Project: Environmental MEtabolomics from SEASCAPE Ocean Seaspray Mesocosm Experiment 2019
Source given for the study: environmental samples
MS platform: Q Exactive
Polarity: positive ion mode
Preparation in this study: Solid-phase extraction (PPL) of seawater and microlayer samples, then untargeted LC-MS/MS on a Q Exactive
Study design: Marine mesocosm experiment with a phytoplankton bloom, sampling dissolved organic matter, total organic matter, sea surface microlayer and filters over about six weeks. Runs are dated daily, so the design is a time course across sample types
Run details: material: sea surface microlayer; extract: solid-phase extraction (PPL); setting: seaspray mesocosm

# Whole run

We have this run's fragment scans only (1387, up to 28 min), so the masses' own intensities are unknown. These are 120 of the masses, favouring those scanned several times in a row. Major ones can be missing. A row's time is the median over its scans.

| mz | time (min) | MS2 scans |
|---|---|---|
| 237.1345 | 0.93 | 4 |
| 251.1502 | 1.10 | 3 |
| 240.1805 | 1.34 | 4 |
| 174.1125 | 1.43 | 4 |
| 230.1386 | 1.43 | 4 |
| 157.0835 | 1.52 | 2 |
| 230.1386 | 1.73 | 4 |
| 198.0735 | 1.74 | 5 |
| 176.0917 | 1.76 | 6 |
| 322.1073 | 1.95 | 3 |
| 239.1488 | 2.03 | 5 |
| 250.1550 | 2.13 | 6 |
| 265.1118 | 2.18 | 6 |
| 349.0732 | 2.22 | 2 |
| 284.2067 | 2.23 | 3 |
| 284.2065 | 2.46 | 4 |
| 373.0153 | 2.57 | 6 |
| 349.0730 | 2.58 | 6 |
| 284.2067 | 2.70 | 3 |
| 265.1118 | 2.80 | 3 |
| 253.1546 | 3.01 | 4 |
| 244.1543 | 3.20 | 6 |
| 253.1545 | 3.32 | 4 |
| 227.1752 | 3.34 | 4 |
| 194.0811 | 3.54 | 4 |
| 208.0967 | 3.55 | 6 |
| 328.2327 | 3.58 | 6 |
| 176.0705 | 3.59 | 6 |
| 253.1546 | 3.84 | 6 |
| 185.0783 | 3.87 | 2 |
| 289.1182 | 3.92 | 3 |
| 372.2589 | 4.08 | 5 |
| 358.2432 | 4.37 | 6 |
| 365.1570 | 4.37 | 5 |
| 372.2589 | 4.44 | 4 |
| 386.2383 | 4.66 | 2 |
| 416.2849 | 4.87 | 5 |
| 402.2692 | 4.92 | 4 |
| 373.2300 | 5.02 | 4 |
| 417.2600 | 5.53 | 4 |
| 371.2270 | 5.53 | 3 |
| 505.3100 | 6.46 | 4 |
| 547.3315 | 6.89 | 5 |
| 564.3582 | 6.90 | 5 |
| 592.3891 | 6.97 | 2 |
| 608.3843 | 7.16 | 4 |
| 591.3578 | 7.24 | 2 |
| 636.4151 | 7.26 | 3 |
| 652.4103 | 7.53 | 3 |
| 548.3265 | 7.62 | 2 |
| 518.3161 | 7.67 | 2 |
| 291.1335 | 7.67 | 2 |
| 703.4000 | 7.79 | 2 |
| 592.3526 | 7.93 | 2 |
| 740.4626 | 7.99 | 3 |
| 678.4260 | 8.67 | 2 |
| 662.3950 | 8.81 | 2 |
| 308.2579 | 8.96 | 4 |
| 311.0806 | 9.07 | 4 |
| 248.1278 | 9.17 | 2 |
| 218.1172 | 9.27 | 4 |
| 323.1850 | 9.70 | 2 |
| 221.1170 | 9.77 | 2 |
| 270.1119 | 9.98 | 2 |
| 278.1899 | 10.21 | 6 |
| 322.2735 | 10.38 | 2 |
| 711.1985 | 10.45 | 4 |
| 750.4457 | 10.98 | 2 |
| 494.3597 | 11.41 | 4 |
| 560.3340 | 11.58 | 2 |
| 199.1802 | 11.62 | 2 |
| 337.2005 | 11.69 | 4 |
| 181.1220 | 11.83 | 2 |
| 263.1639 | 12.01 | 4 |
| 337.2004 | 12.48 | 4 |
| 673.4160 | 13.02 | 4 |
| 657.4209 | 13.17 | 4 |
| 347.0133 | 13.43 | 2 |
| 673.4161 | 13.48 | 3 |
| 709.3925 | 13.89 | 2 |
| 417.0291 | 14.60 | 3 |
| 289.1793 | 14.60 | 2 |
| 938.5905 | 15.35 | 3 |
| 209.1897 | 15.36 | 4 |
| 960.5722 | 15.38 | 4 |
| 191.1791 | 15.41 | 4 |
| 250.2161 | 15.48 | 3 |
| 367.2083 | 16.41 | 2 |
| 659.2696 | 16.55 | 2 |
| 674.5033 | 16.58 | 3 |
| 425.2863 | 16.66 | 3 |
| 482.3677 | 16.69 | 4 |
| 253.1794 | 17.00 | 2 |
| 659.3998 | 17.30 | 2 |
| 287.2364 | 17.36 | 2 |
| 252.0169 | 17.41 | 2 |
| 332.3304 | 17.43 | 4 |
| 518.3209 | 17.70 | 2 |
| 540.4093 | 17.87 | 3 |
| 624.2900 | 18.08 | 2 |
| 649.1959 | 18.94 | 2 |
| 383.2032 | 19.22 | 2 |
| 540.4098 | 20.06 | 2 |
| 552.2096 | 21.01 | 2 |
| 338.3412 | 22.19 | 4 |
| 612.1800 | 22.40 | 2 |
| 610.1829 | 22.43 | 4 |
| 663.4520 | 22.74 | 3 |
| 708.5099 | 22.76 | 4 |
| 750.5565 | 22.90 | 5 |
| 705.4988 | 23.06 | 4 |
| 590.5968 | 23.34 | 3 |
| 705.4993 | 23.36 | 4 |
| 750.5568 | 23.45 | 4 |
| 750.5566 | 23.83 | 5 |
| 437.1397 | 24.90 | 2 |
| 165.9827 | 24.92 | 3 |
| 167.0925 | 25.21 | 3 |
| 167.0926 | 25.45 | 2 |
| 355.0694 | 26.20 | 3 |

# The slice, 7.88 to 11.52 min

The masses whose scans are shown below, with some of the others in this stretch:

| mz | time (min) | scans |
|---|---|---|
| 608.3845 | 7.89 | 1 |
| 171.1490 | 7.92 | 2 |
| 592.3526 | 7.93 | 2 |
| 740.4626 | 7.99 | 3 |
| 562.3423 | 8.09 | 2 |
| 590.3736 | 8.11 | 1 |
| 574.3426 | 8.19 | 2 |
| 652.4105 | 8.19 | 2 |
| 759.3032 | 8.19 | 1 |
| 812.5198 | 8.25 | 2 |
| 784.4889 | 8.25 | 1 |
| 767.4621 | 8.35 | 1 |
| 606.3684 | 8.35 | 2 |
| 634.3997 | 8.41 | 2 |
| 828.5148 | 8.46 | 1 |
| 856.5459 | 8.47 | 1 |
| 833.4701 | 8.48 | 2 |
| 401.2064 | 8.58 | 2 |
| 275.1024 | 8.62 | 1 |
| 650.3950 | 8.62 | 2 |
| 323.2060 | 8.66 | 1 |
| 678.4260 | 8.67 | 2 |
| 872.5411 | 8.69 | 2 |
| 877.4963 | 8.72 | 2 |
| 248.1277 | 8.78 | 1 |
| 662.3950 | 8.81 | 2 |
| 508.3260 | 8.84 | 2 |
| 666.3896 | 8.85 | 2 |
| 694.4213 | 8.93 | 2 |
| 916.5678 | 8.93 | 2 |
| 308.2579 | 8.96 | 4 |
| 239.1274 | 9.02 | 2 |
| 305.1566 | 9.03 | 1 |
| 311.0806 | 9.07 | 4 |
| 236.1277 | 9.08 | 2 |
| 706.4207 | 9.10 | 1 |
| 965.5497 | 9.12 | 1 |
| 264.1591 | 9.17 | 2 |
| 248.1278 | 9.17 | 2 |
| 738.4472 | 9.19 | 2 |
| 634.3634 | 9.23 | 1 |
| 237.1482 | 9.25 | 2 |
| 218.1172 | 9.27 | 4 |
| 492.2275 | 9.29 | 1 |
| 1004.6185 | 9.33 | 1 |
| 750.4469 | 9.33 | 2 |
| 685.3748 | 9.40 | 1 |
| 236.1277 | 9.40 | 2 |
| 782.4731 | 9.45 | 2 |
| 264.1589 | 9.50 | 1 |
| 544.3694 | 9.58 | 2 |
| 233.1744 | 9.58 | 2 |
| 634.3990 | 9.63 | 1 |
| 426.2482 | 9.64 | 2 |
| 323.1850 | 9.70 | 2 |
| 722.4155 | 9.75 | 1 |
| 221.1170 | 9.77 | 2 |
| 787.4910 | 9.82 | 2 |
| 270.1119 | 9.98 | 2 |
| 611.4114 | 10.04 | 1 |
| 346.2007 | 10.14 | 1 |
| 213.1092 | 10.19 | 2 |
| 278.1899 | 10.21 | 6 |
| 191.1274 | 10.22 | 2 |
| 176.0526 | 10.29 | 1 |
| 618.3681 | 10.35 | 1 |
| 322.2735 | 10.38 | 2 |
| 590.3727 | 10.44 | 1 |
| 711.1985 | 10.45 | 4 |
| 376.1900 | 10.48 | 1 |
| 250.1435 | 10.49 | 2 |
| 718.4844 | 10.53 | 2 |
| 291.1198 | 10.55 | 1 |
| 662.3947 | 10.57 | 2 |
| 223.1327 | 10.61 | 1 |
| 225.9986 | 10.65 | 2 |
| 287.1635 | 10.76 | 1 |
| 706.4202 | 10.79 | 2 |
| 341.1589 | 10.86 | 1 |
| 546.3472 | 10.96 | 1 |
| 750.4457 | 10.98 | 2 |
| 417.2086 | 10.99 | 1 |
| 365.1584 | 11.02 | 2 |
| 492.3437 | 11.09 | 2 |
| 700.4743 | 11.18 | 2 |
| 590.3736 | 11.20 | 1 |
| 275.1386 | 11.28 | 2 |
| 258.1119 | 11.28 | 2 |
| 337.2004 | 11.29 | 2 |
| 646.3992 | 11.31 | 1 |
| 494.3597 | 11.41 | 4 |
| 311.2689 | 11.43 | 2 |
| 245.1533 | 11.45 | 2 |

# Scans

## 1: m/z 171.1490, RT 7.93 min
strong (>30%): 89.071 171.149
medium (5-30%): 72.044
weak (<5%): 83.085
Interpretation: Likely formula C9H18N2O ([M+H]+, ion C9H19N2O+). Confidence 0.90.
Possible structures for C9H18N2O [M+H]+ (probability):
3-Cyclohexyl-1,1-dimethylurea, CN(C)C(=O)NC1CCCCC1 (28%)
other (72%)
Peak formulas, by exact mass:
72.044 = C3H6NO+ (loss of C6H13N)
83.085 = C6H11+ (loss of C3H8N2O)
89.071 = C3H9N2O+ (loss of C6H10)
171.149 = C9H19N2O+ precursor

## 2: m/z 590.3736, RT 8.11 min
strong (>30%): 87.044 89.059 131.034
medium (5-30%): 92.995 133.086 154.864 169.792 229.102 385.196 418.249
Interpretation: Likely formula C26H52O13 ([M+NH4]+, ion C26H56NO13+). Confidence 0.95.
Possible structures for C26H52O13 [M+NH4]+ (probability):
CC(C)(C)OC(=O)COCCOCCOCCOCCOCCOCCOCCOCCOCCOCCO (13%)
CCOCCOCCOCCOCCOCCOCCOCCOCCOCCOCCOCCC(=O)OC (11%)
CCOCCOCCOCCOCCOCCOCCOCCOCCOCCOCCOCCOC(C)=O (10%)
other (66%)
Peak formulas, by exact mass:
87.044 = C4H7O2+
89.059 = C4H9O2+
131.034 = C5H7O4+
133.086 = C6H13O3+

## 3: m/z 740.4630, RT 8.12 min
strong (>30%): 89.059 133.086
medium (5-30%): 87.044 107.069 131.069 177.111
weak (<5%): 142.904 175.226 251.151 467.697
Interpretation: Likely HO-PEG16-OH, OCCOCCOCCOCCOCCOCCOCCOCCOCCOCCOCCOCCOCCOCCOCCOCCO (C32H66O17, [M+NH4]+). Confidence 0.83. Likely class: Organooxygen compounds.
Possible structures for C32H66O17 [M+NH4]+ (probability):
HO-PEG16-OH, OCCOCCOCCOCCOCCOCCOCCOCCOCCOCCOCCOCCOCCOCCOCCOCCO (83%)
other (17%)
Peak formulas, by exact mass:
87.044 = C4H7O2+
89.059 = C4H9O2+
107.069 = C4H11O3+
131.069 = C6H11O3+
133.086 = C6H13O3+
177.111 = C8H17O4+

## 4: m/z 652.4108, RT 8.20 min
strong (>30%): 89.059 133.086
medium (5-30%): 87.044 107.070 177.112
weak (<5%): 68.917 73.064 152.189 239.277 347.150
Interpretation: Likely HO-PEG14-OH, OCCOCCOCCOCCOCCOCCOCCOCCOCCOCCOCCOCCOCCOCCO (C28H58O15, [M+NH4]+). Confidence 0.85. Likely class: Organooxygen compounds.
Possible structures for C28H58O15 [M+NH4]+ (probability):
HO-PEG14-OH, OCCOCCOCCOCCOCCOCCOCCOCCOCCOCCOCCOCCOCCOCCO (85%)
other (15%)
Peak formulas, by exact mass:
87.044 = C4H7O2+
89.059 = C4H9O2+
107.070 = C4H11O3+
133.086 = C6H13O3+
177.112 = C8H17O4+

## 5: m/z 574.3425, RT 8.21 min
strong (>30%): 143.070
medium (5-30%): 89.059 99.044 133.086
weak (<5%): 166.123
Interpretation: Likely formula C25H48O13 ([M+NH4]+, ion C25H52NO13+). Confidence 0.93.
Possible structures for C25H48O13 [M+NH4]+ (probability):
C=CC(=O)OCCOCCOCCOCCOCCOCCOCCOCCOCCOCCOCCO (20%)
CC(=O)CCC(=O)OCCOCCOCCOCCOCCOCCOCCOCCOCCOCCO (in silico) (13%)
other (67%)
Peak formulas, by exact mass:
89.059 = C4H9O2+
99.044 = C5H7O2+
133.086 = C6H13O3+
143.070 = C7H11O3+

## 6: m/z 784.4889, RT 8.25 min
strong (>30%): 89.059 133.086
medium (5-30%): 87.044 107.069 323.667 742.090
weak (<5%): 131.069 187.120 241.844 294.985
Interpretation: Likely HO-PEG17-OH, OCCOCCOCCOCCOCCOCCOCCOCCOCCOCCOCCOCCOCCOCCOCCOCCOCCO (C34H70O18, [M+NH4]+). Confidence 0.83. Likely class: Organooxygen compounds.
Possible structures for C34H70O18 [M+NH4]+ (probability):
HO-PEG17-OH, OCCOCCOCCOCCOCCOCCOCCOCCOCCOCCOCCOCCOCCOCCOCCOCCOCCO (83%)
other (17%)
Peak formulas, by exact mass:
87.044 = C4H7O2+
89.059 = C4H9O2+
107.069 = C4H11O3+
131.069 = C6H11O3+
133.086 = C6H13O3+

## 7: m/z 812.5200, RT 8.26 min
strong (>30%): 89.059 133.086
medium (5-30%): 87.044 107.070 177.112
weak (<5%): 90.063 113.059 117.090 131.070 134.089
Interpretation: Likely formula C36H74O18 ([M+NH4]+, ion C36H78NO18+). Confidence 0.88. Likely class: Organooxygen compounds.
Peak formulas, by exact mass:
87.044 = C4H7O2+
89.059 = C4H9O2+
107.070 = C4H11O3+
131.070 = C6H11O3+
133.086 = C6H13O3+
177.112 = C8H17O4+

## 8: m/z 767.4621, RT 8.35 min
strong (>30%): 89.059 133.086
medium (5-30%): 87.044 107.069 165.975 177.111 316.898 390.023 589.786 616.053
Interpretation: Likely HO-PEG17-OH, OCCOCCOCCOCCOCCOCCOCCOCCOCCOCCOCCOCCOCCOCCOCCOCCOCCO (C34H70O18, [M+H]+). Confidence 0.75. Likely class: Organooxygen compounds. This scan alone may not settle the call.
Possible structures for C34H70O18 [M+H]+ (probability):
HO-PEG17-OH, OCCOCCOCCOCCOCCOCCOCCOCCOCCOCCOCCOCCOCCOCCOCCOCCOCCO (75%)
other (25%)
Peak formulas, by exact mass:
87.044 = C4H7O2+
89.059 = C4H9O2+
107.069 = C4H11O3+
133.086 = C6H13O3+
177.111 = C8H17O4+

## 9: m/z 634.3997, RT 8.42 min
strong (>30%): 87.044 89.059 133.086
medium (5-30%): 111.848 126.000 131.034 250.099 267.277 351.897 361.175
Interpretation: Low-mass fragments fit 133.086 C6H13O3+, 131.034 C5H7O4+, 89.059 C4H9O2+, 87.044 C4H7O2+. Commonly read as 133.086 (polyethylene glycol unit), 89.059 (polyethylene glycol unit), though other structures fit. Formula candidates: C32H62NO7P2+ 0.16. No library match.

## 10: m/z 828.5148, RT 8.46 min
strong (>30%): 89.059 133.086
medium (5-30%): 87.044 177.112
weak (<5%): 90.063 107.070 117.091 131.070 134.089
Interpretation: Tentatively OCCOCCOCCOCCOCCOCCOCCOCCOCCOCCOCCOCCOCCOCCOCCOCCOCCOCCO (C36H74O19, [M+NH4]+). Confidence 0.70. Likely class: Organooxygen compounds.
Possible structures for C36H74O19 [M+NH4]+ (probability):
OCCOCCOCCOCCOCCOCCOCCOCCOCCOCCOCCOCCOCCOCCOCCOCCOCCOCCO (70%)
other (30%)
Peak formulas, by exact mass:
87.044 = C4H7O2+
89.059 = C4H9O2+
107.070 = C4H11O3+
133.086 = C6H13O3+
177.112 = C8H17O4+

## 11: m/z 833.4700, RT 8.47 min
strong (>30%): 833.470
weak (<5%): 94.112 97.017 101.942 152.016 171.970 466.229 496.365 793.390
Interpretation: Elutes with scan 10, and together they fit one molecule, C36H74O19, as [M+NH4]+ there and [M+Na]+ here. The ion is then C36H74NaO19+.

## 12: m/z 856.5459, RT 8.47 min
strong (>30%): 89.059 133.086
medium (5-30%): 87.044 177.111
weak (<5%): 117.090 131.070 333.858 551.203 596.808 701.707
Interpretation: Best ion formula, uncertain: C38H82NO19+. Confidence 0.66. Likely class: Organooxygen compounds.
Possible structures for C38H78O19 [M+NH4]+ (probability):
CCC(CO)(COCCOCCOCCOCCOCCOCCOCCOCCO)COCCOCCOCCOCCOCCOCCOCCOCCO (in silico) (8%)
OCCOCCOCCOCCOCCOCCOCCOCCOCCCCOCCOCCOCCOCCOCCOCCOCCOCCOCCO (4%)
other (88%)
Peak formulas, by exact mass:
87.044 = C4H7O2+
89.059 = C4H9O2+
133.086 = C6H13O3+
177.111 = C8H17O4+

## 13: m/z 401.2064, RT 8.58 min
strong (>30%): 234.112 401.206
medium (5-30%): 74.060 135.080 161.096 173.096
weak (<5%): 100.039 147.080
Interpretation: Likely formula C22H28N2O5 ([M+H]+, ion C22H29N2O5+). Confidence 0.88.
Possible structures for C22H28N2O5 [M+H]+ (probability):
CC(Cc1ccc(OCC2CNC(=O)O2)cc1)NCC(O)COc1ccccc1 (in silico) (20%)
other (80%)
Peak formulas, by exact mass:
74.060 = C3H8NO+
135.080 = C9H11O+
147.080 = C10H11O+
161.096 = C11H13O+
173.096 = C12H13O+
234.112 = C13H16NO3+ (loss of C9H13NO2)
401.206 = C22H29N2O5+ precursor

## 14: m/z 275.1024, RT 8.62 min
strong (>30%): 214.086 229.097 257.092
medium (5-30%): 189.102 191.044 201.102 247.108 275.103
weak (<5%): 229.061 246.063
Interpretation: Likely formula C14H14N2O4 ([M+H]+, ion C14H15N2O4+). Confidence 0.77.
Peak formulas, by exact mass:
189.102 = C11H13N2O+ (loss of C3H2O3)
191.044 = C9H7N2O3+ (loss of C5H8O)
201.102 = C12H13N2O+ (loss of C2H2O3)
214.086 = C13H12NO2+ (loss of CH3NO2)
229.061 = C12H9N2O3+ (loss of C2H6O)
229.097 = C13H13N2O2+ (loss of CH2O2)
257.092 = C14H13N2O3+ (loss of H2O)
275.103 = C14H15N2O4+ precursor

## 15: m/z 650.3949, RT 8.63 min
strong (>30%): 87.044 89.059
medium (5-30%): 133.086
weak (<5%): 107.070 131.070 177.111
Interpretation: Likely CC(=O)OCCOCCOCCOCCOCCOCCOCCOCCOCCOCCOCCOCCOCCO (C28H56O15, [M+NH4]+). Confidence 0.75. Likely class: Carboxylic acids and derivatives.
Possible structures for C28H56O15 [M+NH4]+ (probability):
CC(=O)OCCOCCOCCOCCOCCOCCOCCOCCOCCOCCOCCOCCOCCO (75%)
other (25%)
Peak formulas, by exact mass:
87.044 = C4H7O2+
89.059 = C4H9O2+
133.086 = C6H13O3+

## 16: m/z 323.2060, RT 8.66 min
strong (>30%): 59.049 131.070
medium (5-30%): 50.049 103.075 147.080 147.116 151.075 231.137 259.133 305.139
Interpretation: Likely formula C15H30O7 ([M+H]+, ion C15H31O7+). Confidence 0.84.
Peak formulas, by exact mass:
59.049 = C3H7O+
103.075 = C5H11O2+
131.070 = C6H11O3+ (loss of C9H20O4)
147.080 = C10H11O+
147.116 = C11H15+
151.075 = C9H11O2+

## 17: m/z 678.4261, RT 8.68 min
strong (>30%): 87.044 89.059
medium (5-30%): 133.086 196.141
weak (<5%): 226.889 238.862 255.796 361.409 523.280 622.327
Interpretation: Best ion formula, uncertain: C30H64NO15+. This ion alone may not settle the call. Confidence 0.59.
Peak formulas, by exact mass:
87.044 = C4H7O2+
89.059 = C4H9O2+
133.086 = C6H13O3+

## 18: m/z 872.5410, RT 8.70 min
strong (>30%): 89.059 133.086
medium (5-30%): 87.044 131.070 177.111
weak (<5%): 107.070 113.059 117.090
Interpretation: Likely OCCOCCOCCOCCOCCOCCOCCOCCOCCOCCOCCOCCOCCOCCOCCOCCOCCOCCOCCO (C38H78O20, [M+NH4]+). Confidence 0.73. Likely class: Organooxygen compounds.
Possible structures for C38H78O20 [M+NH4]+ (probability):
OCCOCCOCCOCCOCCOCCOCCOCCOCCOCCOCCOCCOCCOCCOCCOCCOCCOCCOCCO (73%)
other (27%)
Peak formulas, by exact mass:
87.044 = C4H7O2+
89.059 = C4H9O2+
107.070 = C4H11O3+
131.070 = C6H11O3+
133.086 = C6H13O3+
177.111 = C8H17O4+

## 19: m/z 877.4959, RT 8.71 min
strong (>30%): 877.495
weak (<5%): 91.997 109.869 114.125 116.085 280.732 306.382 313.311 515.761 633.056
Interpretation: Comes out with scan 18, and together they fit one molecule, C38H78O20, as [M+NH4]+ there and [M+Na]+ here. So this ion is probably C38H78NaO20+.

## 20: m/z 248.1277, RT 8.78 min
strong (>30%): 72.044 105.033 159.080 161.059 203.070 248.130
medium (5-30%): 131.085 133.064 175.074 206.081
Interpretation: Likely formula C14H17NO3 ([M+H]+, ion C14H18NO3+). Confidence 0.77.
Peak formulas, by exact mass:
72.044 = C3H6NO+ (loss of C11H12O2)
105.033 = C7H5O+ (loss of C7H13NO2)
131.085 = C10H11+ (loss of C4H7NO3)
133.064 = C9H9O+ (loss of C5H9NO2)
159.080 = C11H11O+ (loss of C3H7NO2)
161.059 = C10H9O2+ (loss of C4H9NO)
175.074 = C11H11O2+ (loss of C3H7NO)
203.070 = C12H11O3+ (loss of C2H7N)
206.081 = C11H12NO3+ (loss of C3H6)
248.130 = C14H18NO3+ precursor

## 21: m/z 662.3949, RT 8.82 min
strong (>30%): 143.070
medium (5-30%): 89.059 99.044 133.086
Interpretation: Likely formula C29H56O15 ([M+NH4]+, ion C29H60NO15+). Confidence 0.97.
Possible structures for C29H56O15 [M+NH4]+ (probability):
C=CC(=O)OCCOCCOCCOCCOCCOCCOCCOCCOCCOCCOCCOCCOCCO (19%)
CC(=O)CCC(=O)OCCOCCOCCOCCOCCOCCOCCOCCOCCOCCOCCOCCO (in silico) (10%)
other (71%)
Peak formulas, by exact mass:
89.059 = C4H9O2+
99.044 = C5H7O2+
133.086 = C6H13O3+
143.070 = C7H11O3+

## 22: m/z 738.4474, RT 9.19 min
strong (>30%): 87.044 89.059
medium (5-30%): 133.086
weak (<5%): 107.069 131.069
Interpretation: Likely formula C32H64O17 ([M+NH4]+, ion C32H68NO17+). Confidence 0.94. Likely class: Organooxygen compounds.
Possible structures for C32H64O17 [M+NH4]+ (probability):
CC(=O)OCCOCCOCCOCCOCCOCCOCCOCCOCCOCCOCCOCCOCCOCCOCCO (44%)
other (56%)
Peak formulas, by exact mass:
87.044 = C4H7O2+
89.059 = C4H9O2+
131.069 = C6H11O3+
133.086 = C6H13O3+

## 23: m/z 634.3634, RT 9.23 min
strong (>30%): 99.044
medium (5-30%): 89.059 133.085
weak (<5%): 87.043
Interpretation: Low-mass fragments fit 133.085 C6H13O3+, 99.044 C5H7O2+, 89.059 C4H9O2+. Commonly read as 89.059 (polyethylene glycol unit), though other structures fit. No formula scored well. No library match.

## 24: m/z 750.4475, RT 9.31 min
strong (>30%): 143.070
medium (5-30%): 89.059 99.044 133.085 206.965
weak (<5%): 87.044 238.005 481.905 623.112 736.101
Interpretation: Low-mass fragments fit 143.070 C7H11O3+, 133.085 C6H13O3+, 99.044 C5H7O2+, 89.059 C4H9O2+. Commonly read as 89.059 (polyethylene glycol unit), though other structures fit. No formula scored well. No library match.

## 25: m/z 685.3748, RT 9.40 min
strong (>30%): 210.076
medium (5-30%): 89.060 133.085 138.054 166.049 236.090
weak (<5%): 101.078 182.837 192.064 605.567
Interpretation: Low-mass fragments fit 138.054 C7H8NO2+, 89.060 C4H9O2+. No formula scored well. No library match.

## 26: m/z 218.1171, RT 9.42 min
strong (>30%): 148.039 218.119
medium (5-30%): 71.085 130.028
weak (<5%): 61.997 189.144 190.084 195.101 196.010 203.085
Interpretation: Formula candidates: C13H16NO2+ 0.93. The first would be C13H15NO2 as [M+H]+. Assuming C13H16NO2+: assigned product ions: 148.039 C8H6NO2+, 71.085 C5H11+. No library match.

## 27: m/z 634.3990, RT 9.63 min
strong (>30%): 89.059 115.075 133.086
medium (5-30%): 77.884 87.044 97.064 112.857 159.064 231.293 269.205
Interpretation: Likely formula C28H56O14 ([M+NH4]+, ion C28H60NO14+). Confidence 0.95.
Possible structures for C28H56O14 [M+NH4]+ (probability):
CCCC(=O)OCCOCCOCCOCCOCCOCCOCCOCCOCCOCCOCCOCCO (28%)
O=C(O)CCCCCOCCOCCOCCOCCOCCOCCOCCOCCOCCOCCOCCO (in silico) (4%)
other (68%)
Peak formulas, by exact mass:
87.044 = C4H7O2+
89.059 = C4H9O2+
97.064 = C6H9O+
115.075 = C6H11O2+
133.086 = C6H13O3+
159.064 = C7H11O4+

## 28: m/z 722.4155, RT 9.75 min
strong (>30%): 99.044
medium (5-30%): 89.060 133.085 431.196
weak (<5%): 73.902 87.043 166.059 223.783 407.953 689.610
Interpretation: Low-mass fragments fit 133.085 C6H13O3+, 99.044 C5H7O2+, 89.060 C4H9O2+. Commonly read as 89.060 (polyethylene glycol unit), though other structures fit. No formula scored well. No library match.

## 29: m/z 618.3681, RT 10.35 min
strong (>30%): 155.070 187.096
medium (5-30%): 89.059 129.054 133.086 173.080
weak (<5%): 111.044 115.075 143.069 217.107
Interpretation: Likely formula C27H52O14 ([M+NH4]+, ion C27H56NO14+). Confidence 0.99.
Possible structures for C27H52O14 [M+NH4]+ (probability):
COC(=O)CCCCC(=O)OCCOCCOCCOCCOCCOCCOCCOCCOCCOCCO (in silico) (9%)
COCCOCCOCCOCCOCCOCCOCCOCCOCCOCCOC(=O)CCCCC(=O)O (8%)
other (83%)
Peak formulas, by exact mass:
89.059 = C4H9O2+
111.044 = C6H7O2+
115.075 = C6H11O2+
129.054 = C6H9O3+
133.086 = C6H13O3+
155.070 = C8H11O3+
173.080 = C8H13O4+
187.096 = C9H15O4+

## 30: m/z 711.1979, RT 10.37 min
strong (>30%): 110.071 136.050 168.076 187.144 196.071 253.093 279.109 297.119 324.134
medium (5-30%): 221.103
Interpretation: Low-mass fragments fit 168.076 C7H10N3O2+, 110.071 C5H8N3+. Commonly read as 110.071 (histidine immonium), though other structures fit. No formula scored well. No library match.

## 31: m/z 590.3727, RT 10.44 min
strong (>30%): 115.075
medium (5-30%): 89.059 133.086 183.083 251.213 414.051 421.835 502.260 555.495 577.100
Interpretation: Low-mass fragments fit 133.086 C6H13O3+, 115.075 C6H11O2+, 89.059 C4H9O2+. Commonly read as 89.059 (polyethylene glycol unit), though other structures fit. No formula scored well. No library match.

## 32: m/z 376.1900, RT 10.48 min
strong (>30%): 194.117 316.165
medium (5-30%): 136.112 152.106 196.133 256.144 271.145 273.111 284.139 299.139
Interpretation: Low-mass fragments fit 152.106 C9H14NO+, 136.112 C9H14N+. No formula scored well. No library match.

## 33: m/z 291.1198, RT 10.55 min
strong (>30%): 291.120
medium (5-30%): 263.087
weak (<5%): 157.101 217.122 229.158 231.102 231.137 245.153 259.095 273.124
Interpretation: Best ion formula, uncertain: C14H20NaO5+.

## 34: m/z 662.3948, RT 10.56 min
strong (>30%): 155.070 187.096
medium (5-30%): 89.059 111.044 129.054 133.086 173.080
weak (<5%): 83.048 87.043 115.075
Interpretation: Likely formula C29H56O15 ([M+NH4]+, ion C29H60NO15+). Confidence 0.99.
Possible structures for C29H56O15 [M+NH4]+ (probability):
COC(=O)CCCCC(=O)OCCOCCOCCOCCOCCOCCOCCOCCOCCOCCOCCO (in silico) (17%)
COCCOCCOCCOCCOCCOCCOCCOCCOCCOCCOCCOC(=O)CCCCC(=O)O (7%)
other (76%)
Peak formulas, by exact mass:
89.059 = C4H9O2+
111.044 = C6H7O2+
115.075 = C6H11O2+
129.054 = C6H9O3+
133.086 = C6H13O3+
155.070 = C8H11O3+
173.080 = C8H13O4+
187.096 = C9H15O4+

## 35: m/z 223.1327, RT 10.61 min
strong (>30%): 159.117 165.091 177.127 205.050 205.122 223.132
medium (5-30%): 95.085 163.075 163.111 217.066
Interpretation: Likely formula C13H18O3 ([M+H]+, ion C13H19O3+). Confidence 0.84.
Possible structures for C13H18O3 [M+H]+ (probability):
CC(C)=CC1(C)C2OC(=O)C1(C)C(=O)C2C (5%)
CC1CC2OC(=O)C(C)C2CC=C1C1CO1 (4%)
CC(=O)C=CC1=C(C)C(=O)C(O)CC1(C)C (4%)
other (87%)
Peak formulas, by exact mass:
95.085 = C7H11+ (loss of C6H8O3)
159.117 = C12H15+ (loss of CH2O2 + H2O)
163.075 = C10H11O2+ (loss of C3H8O)
163.111 = C11H15O+ (loss of C2H4O2)
165.091 = C10H13O2+ (loss of C3H6O)
177.127 = C12H17O+ (loss of CH2O2)
205.122 = C13H17O2+ (loss of H2O)
223.132 = C13H19O3+ precursor

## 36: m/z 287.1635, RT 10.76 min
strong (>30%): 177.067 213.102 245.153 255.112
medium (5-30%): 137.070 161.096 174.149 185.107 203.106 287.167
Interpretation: Best ion formula, uncertain: C18H23O3+. Some main peaks are unassigned, so the spectrum may be mixed.

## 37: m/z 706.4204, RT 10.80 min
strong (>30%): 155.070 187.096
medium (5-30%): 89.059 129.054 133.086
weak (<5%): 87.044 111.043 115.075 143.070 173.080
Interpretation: Likely formula C31H60O16 ([M+NH4]+, ion C31H64NO16+). Confidence 0.96.
Possible structures for C31H60O16 [M+NH4]+ (probability):
COC(=O)CCCCC(=O)OCCOCCOCCOCCOCCOCCOCCOCCOCCOCCOCCOCCO (in silico) (13%)
COCCOCCOCCOCCOCCOCCOCCOCCOCCOCCOCCOCCOC(=O)CCCCC(=O)O (12%)
other (75%)
Peak formulas, by exact mass:
87.044 = C4H7O2+
89.059 = C4H9O2+
111.043 = C6H7O2+
115.075 = C6H11O2+
129.054 = C6H9O3+
133.086 = C6H13O3+
155.070 = C8H11O3+
173.080 = C8H13O4+
187.096 = C9H15O4+

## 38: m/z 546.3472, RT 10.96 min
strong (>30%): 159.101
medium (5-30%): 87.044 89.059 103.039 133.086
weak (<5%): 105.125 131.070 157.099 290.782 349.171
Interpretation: Likely formula C24H48O12 ([M+NH4]+, ion C24H52NO12+). Confidence 0.97. Likely class: Carboxylic acids and derivatives.
Possible structures for C24H48O12 [M+NH4]+ (probability):
CCCCOC(=O)COCCOCCOCCOCCOCCOCCOCCOCCOCCO (in silico) (10%)
other (90%)
Peak formulas, by exact mass:
87.044 = C4H7O2+
89.059 = C4H9O2+
103.039 = C4H7O3+
133.086 = C6H13O3+
159.101 = C8H15O3+

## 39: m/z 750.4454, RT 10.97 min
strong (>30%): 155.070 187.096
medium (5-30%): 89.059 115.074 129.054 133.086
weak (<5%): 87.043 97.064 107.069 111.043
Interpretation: Likely formula C33H64O17 ([M+NH4]+, ion C33H68NO17+). Confidence 0.82.
Possible structures for C33H64O17 [M+NH4]+ (probability):
COC(=O)CCCCC(=O)OCCOCCOCCOCCOCCOCCOCCOCCOCCOCCOCCOCCOCCO (in silico) (15%)
COCCOCCOCCOCCOCCOCCOCCOCCOCCOCCOCCOCCOCCOC(=O)CCCCC(=O)O (in silico) (4%)
other (81%)
Peak formulas, by exact mass:
89.059 = C4H9O2+
111.043 = C6H7O2+
115.074 = C6H11O2+
129.054 = C6H9O3+
133.086 = C6H13O3+
155.070 = C8H11O3+
187.096 = C9H15O4+

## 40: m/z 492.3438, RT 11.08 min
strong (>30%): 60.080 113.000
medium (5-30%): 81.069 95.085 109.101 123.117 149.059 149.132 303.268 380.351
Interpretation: The ion is C25H51NO6P+. Confidence 0.94.
Peak formulas, by exact mass:
60.080 = C3H10N+
81.069 = C6H9+
95.085 = C7H11+
109.101 = C8H13+
113.000 = CH6O4P+
123.117 = C9H15+
149.059 = C9H9O2+
149.132 = C11H17+
380.351 = C24H46NO2+ (loss of CH5O4P)

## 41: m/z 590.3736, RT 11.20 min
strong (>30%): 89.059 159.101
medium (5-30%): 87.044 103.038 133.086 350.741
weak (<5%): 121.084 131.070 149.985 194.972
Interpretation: Likely formula C26H52O13 ([M+NH4]+, ion C26H56NO13+). Confidence 0.98. Likely class: Carboxylic acids and derivatives.
Possible structures for C26H52O13 [M+NH4]+ (probability):
CCCCOC(=O)COCCOCCOCCOCCOCCOCCOCCOCCOCCOCCO (in silico) (14%)
other (86%)
Peak formulas, by exact mass:
87.044 = C4H7O2+
89.059 = C4H9O2+
103.038 = C4H7O3+
131.070 = C6H11O3+
133.086 = C6H13O3+
159.101 = C8H15O3+

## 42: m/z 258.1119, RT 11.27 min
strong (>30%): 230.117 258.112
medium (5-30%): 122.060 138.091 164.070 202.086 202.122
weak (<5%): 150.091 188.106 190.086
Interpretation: The ion is C15H16NO3+. Confidence 0.99.
Peak formulas, by exact mass:
122.060 = C7H8NO+ (loss of C8H8O2)
138.091 = C8H12NO+ (loss of C7H4O2)
150.091 = C9H12NO+ (loss of C6H4O2)
164.070 = C9H10NO2+ (loss of C6H6O)
188.106 = C12H14NO+ (loss of C3H2O2)
190.086 = C11H12NO2+ (loss of C4H4O)
202.086 = C12H12NO2+ (loss of C3H4O)
202.122 = C13H16NO+ (loss of C2O2)
230.117 = C14H16NO2+ (loss of CO)
258.112 = C15H16NO3+ precursor

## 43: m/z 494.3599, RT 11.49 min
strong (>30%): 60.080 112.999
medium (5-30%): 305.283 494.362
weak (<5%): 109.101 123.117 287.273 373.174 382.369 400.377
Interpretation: Formula candidates: C25H53NO6P+ 0.69. The first would be C25H52NO6P as [M+H]+. Assuming C25H53NO6P+: peaks explained: 112.999 CH6O4P+, 60.080 C3H10N+. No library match.

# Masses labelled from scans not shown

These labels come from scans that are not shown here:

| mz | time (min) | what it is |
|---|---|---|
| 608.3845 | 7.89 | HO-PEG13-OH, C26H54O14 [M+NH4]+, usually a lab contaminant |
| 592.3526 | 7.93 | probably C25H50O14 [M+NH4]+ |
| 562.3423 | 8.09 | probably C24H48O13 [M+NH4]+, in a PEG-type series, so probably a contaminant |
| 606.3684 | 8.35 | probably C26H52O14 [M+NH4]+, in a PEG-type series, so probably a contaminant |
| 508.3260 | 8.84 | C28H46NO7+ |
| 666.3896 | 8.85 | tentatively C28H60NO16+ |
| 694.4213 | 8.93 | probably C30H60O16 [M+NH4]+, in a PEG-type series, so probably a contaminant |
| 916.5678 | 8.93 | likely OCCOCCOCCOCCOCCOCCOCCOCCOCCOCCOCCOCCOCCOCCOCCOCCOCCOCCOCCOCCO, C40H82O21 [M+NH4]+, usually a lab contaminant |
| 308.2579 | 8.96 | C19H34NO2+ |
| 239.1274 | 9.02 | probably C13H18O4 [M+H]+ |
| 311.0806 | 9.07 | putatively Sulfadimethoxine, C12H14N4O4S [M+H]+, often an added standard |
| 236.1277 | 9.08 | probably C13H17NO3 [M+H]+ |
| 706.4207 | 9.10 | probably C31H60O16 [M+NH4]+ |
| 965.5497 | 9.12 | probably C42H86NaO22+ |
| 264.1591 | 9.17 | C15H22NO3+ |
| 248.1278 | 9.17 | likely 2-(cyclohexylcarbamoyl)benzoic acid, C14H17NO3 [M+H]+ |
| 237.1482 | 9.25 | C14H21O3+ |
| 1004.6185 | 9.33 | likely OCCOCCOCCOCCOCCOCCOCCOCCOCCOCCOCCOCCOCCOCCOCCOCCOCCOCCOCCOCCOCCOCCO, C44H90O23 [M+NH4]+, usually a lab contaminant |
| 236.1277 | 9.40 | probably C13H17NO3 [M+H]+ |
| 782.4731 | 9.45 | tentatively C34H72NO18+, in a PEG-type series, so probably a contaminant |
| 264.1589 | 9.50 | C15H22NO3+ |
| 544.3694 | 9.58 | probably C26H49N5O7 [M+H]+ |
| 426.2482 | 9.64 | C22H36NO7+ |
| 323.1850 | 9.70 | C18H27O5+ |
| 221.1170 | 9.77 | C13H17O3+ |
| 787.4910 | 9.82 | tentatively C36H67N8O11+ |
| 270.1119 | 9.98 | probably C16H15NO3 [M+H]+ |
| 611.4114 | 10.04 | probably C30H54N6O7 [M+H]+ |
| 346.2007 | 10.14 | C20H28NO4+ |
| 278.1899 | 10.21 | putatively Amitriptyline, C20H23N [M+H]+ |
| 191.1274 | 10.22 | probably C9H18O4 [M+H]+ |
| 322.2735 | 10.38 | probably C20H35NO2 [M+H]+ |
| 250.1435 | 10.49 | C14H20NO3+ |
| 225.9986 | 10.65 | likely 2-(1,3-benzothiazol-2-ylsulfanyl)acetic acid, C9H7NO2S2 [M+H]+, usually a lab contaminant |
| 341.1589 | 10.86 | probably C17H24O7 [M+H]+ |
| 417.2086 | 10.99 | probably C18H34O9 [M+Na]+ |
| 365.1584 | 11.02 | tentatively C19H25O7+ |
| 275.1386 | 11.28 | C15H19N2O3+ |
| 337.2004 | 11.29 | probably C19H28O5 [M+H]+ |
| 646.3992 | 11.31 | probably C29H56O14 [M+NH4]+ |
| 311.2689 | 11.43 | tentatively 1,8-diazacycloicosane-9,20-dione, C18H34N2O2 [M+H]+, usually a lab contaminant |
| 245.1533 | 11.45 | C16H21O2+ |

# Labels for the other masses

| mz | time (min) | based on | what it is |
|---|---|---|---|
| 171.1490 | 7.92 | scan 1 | probably C9H18N2O [M+H]+ |
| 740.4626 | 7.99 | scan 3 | likely HO-PEG16-OH, C32H66O17 [M+NH4]+, usually a lab contaminant |
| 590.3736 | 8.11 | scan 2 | probably C26H52O13 [M+NH4]+ |
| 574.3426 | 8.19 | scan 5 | probably C25H48O13 [M+NH4]+ |
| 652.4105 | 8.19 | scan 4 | likely HO-PEG14-OH, C28H58O15 [M+NH4]+, usually a lab contaminant |
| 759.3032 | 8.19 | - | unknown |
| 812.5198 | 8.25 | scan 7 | probably C36H74O18 [M+NH4]+ |
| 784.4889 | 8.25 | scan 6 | likely HO-PEG17-OH, C34H70O18 [M+NH4]+, usually a lab contaminant |
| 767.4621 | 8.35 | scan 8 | likely HO-PEG17-OH, C34H70O18 [M+H]+, usually a lab contaminant |
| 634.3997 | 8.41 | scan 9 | unknown |
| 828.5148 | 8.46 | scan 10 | tentatively OCCOCCOCCOCCOCCOCCOCCOCCOCCOCCOCCOCCOCCOCCOCCOCCOCCOCCO, C36H74O19 [M+NH4]+, usually a lab contaminant |
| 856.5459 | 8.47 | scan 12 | tentatively C38H82NO19+ |
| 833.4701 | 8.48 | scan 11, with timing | probably [M+Na]+ of the molecule that gives 828.5148 (C36H74O19), usually a lab contaminant |
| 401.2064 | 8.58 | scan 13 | probably C22H28N2O5 [M+H]+ |
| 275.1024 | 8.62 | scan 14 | probably C14H14N2O4 [M+H]+ |
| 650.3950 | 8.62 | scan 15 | likely CC(=O)OCCOCCOCCOCCOCCOCCOCCOCCOCCOCCOCCOCCOCCO, C28H56O15 [M+NH4]+, usually a lab contaminant |
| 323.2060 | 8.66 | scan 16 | probably C15H30O7 [M+H]+ |
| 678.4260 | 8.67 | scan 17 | tentatively C30H64NO15+ |
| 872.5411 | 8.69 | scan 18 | likely OCCOCCOCCOCCOCCOCCOCCOCCOCCOCCOCCOCCOCCOCCOCCOCCOCCOCCOCCO, C38H78O20 [M+NH4]+, usually a lab contaminant |
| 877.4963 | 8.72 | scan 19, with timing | probably [M+Na]+ of the molecule that gives 872.5411 (C38H78O20), usually a lab contaminant |
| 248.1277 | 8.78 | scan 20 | probably C14H17NO3 [M+H]+ |
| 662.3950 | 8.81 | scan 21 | probably C29H56O15 [M+NH4]+ |
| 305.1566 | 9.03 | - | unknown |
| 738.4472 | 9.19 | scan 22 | probably C32H64O17 [M+NH4]+, in a PEG-type series, so probably a contaminant |
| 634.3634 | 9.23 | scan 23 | unknown |
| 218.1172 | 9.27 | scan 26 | unknown |
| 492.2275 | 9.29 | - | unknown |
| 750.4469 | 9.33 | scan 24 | unknown |
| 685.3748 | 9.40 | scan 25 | unknown |
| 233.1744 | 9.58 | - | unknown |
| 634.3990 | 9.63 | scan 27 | probably C28H56O14 [M+NH4]+ |
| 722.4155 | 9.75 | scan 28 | unknown |
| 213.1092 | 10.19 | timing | probably [M+Na]+ of the molecule that gives 191.1274 (C9H18O4) |
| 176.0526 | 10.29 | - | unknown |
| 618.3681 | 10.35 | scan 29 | probably C27H52O14 [M+NH4]+ |
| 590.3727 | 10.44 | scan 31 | unknown |
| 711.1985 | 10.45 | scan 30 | unknown |
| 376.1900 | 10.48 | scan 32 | unknown |
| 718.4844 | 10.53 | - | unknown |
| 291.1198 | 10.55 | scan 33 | tentatively C14H20NaO5+ |
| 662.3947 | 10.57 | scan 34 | probably C29H56O15 [M+NH4]+ |
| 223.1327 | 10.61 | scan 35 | probably C13H18O3 [M+H]+ |
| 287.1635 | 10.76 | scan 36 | tentatively C18H23O3+ (the spectrum may be mixed) |
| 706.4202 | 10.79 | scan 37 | probably C31H60O16 [M+NH4]+ |
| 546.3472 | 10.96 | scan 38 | probably C24H48O12 [M+NH4]+ |
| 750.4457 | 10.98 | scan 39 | probably C33H64O17 [M+NH4]+ |
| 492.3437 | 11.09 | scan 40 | C25H51NO6P+ |
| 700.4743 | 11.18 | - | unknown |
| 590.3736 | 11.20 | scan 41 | probably C26H52O13 [M+NH4]+ |
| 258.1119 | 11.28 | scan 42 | C15H16NO3+ |
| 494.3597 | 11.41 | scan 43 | unknown |

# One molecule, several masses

- At 8.46 min, 2 masses probably come from one molecule, tentatively OCCOCCOCCOCCOCCOCCOCCOCCOCCOCCOCCOCCOCCOCCOCCOCCOCCOCCO (C36H74O19), usually a lab contaminant: 828.5148 [M+NH4]+ and 833.4701 [M+Na]+.
- At 8.69 min, 2 masses probably come from one molecule, likely OCCOCCOCCOCCOCCOCCOCCOCCOCCOCCOCCOCCOCCOCCOCCOCCOCCOCCOCCO (C38H78O20), usually a lab contaminant: 872.5411 [M+NH4]+ and 877.4963 [M+Na]+.
- At 10.22 min, 2 masses probably come from one molecule, C9H18O4: 191.1274 [M+H]+ and 213.1092 [M+Na]+.